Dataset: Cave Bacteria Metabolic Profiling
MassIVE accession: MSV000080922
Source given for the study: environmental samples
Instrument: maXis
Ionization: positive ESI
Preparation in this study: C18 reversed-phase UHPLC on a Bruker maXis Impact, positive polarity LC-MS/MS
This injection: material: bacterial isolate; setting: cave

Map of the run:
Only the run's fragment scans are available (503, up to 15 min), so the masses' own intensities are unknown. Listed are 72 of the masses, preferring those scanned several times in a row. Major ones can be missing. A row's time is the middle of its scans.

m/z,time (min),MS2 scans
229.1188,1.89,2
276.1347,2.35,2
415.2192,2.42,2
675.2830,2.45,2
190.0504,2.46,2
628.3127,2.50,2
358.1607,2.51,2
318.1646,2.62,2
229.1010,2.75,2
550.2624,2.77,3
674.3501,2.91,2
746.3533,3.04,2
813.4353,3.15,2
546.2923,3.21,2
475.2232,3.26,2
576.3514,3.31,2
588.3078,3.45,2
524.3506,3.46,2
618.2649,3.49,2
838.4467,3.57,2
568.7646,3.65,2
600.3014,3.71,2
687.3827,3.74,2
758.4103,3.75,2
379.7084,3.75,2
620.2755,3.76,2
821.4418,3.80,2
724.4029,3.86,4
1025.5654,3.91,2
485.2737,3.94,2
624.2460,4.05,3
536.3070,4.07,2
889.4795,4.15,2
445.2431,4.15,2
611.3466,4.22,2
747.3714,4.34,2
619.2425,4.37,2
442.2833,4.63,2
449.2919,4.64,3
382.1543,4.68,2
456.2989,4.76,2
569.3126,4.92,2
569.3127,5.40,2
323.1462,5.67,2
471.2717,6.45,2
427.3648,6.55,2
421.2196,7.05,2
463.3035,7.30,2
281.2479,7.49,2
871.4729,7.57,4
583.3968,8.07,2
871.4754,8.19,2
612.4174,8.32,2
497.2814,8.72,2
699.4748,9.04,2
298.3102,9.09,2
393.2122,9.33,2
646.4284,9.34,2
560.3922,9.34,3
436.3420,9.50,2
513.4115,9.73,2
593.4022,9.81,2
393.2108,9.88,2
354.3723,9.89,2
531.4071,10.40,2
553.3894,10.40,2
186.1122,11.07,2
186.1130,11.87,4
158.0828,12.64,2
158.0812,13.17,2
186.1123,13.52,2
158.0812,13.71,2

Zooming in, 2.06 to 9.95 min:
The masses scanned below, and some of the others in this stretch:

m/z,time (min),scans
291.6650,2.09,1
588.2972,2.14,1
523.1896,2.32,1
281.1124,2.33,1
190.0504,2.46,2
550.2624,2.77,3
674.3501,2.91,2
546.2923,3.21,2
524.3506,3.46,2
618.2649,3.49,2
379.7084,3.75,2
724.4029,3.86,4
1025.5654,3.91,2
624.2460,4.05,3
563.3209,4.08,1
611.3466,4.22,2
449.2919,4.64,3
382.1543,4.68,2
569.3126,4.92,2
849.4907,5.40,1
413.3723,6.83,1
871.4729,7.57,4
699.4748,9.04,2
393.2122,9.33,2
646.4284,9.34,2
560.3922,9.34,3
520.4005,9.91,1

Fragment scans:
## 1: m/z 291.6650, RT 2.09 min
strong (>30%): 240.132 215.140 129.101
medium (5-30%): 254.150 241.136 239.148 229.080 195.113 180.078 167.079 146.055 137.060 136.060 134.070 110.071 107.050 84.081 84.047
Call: Small ions: 84.081 C5H10N+. Possible markers: 84.081 (lysine or pipecolate immonium).

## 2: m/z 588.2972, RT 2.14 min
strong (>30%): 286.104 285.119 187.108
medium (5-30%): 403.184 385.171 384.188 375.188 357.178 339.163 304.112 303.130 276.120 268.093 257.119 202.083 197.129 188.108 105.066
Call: Best ion formula, uncertain: C24H42N7O10+.
Peak formulas, by exact mass:
105.066 C3H9N2O2+
187.108 C8H15N2O3+
197.129 C10H17N2O2+

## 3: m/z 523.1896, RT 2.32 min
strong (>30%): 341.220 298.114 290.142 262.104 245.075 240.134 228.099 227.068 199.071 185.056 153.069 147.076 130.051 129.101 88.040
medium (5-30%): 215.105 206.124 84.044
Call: Ranked ion formulas (unconfirmed): C19H31N4O13+, score 0.10. Small ions: 88.040 C3H6NO2+.

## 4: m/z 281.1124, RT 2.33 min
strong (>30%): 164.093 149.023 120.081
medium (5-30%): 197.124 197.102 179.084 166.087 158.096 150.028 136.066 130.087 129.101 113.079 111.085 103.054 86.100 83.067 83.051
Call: Likely formula C13H16N2O5 ([M+H]+, ion C13H17N2O5+). This scan alone may not settle the call.
Ranked candidates for C13H16N2O5 [M+H]+:
H-phe-asp-oh, NC(Cc1ccccc1)C(=O)NC(CC(=O)O)C(=O)O, p=0.27
Asp-Phe, NC(CC(=O)O)C(=O)NC(Cc1ccccc1)C(=O)O, p=0.08
none of these, p=0.65
Peak formulas, by exact mass:
83.051 C5H7O+
103.054 C8H7+
120.081 C8H10N+
129.101 C6H13N2O+
130.087 C6H12NO2+
149.023 C8H5O3+
158.096 C11H12N+
166.087 C9H12NO2+

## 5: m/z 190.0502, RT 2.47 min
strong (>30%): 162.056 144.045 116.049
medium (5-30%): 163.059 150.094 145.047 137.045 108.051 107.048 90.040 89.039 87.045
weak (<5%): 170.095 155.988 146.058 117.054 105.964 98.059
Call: [M+H]+ of C10H7NO3, probably Kynurenic acid, O=C(O)c1cc(=O)c2ccccc2[nH]1. Class: Quinolines and derivatives.
Ranked candidates for C10H7NO3 [M+H]+:
Kynurenic acid, O=C(O)c1cc(=O)c2ccccc2[nH]1, p=0.83
none of these, p=0.17
Peak formulas, by exact mass:
89.039 C7H5+
107.048 C7H7O+ loss of C3HNO2
116.049 C8H6N+ loss of C2H2O3
144.045 C9H6NO+ loss of CH2O2
162.056 C9H8NO2+ loss of CO

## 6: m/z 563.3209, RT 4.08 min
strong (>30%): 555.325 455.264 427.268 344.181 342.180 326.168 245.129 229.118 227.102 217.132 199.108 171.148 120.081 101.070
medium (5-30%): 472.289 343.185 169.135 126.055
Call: Small ions: 101.070 C4H9N2O+.

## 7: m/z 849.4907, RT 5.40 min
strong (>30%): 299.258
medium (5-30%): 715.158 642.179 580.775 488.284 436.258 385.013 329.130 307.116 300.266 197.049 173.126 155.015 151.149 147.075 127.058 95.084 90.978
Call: Small ions: 151.149 C11H19+, 147.075 C5H11N2O3+.

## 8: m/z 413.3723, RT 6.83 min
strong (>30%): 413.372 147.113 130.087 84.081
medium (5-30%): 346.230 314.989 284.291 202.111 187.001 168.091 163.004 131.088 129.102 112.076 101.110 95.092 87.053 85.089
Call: [M+H]+ of C24H48N2O3; a weak lead is Lys-C18:0, CCCCCCCCCCCCCCCCCC(=O)NC(CCCCN)C(=O)O or something close to it. Class: Carboxylic acids and derivatives.
Ranked candidates for C24H48N2O3 [M+H]+:
Lys-C18:0, CCCCCCCCCCCCCCCCCC(=O)NC(CCCCN)C(=O)O, p=0.20
2-amino-6-(octadecanoylamino)hexanoic acid, CCCCCCCCCCCCCCCCCC(=O)NCCCCC(N)C(=O)O, p=0.17
none of these, p=0.63
Peak formulas, by exact mass:
84.081 C5H10N+
112.076 C6H10NO+
129.102 C6H13N2O+
130.087 C6H12NO2+
147.113 C6H15N2O2+
413.372 precursor

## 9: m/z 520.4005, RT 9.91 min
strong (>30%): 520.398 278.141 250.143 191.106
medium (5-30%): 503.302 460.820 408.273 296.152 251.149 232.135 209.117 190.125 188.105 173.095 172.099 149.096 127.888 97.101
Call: Ranked ion formulas (unconfirmed): C31H54NO5+, score 0.55. Assuming C31H54NO5+: fragments: 408.273 C23H38NO5+, 296.152 C15H22NO5+, 278.141 C15H20NO4+, 250.143 C14H20NO3+, 232.135 C14H18NO2+, 209.117 C12H17O3+, 191.106 C12H15O2+, 190.125 C12H16NO+, 188.105 C12H14NO+, 173.095 C12H13O+, 149.096 C10H13O+, 97.101 C7H13+.

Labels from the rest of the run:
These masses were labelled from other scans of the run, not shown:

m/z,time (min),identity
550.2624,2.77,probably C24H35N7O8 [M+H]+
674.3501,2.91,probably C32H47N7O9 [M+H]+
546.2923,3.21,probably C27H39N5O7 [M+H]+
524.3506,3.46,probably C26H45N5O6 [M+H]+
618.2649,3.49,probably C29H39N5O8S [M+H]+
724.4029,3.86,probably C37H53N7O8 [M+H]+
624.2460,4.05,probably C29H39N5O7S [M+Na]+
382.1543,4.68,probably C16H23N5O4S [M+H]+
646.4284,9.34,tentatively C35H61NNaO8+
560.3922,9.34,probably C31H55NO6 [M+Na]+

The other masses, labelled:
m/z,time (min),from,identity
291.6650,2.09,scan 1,unknown
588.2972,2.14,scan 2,tentatively C24H42N7O10+
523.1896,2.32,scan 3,unknown
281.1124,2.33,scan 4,probably C13H16N2O5 [M+H]+
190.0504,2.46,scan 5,"likely Kynurenic acid, C10H7NO3 [M+H]+"
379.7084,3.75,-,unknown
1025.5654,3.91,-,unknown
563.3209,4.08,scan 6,unknown
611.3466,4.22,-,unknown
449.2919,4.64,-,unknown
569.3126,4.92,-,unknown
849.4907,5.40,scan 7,unknown
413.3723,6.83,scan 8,"tentatively Lys-C18:0 or an isomer, C24H48N2O3 [M+H]+"
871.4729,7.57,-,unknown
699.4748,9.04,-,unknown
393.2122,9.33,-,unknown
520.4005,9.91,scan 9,unknown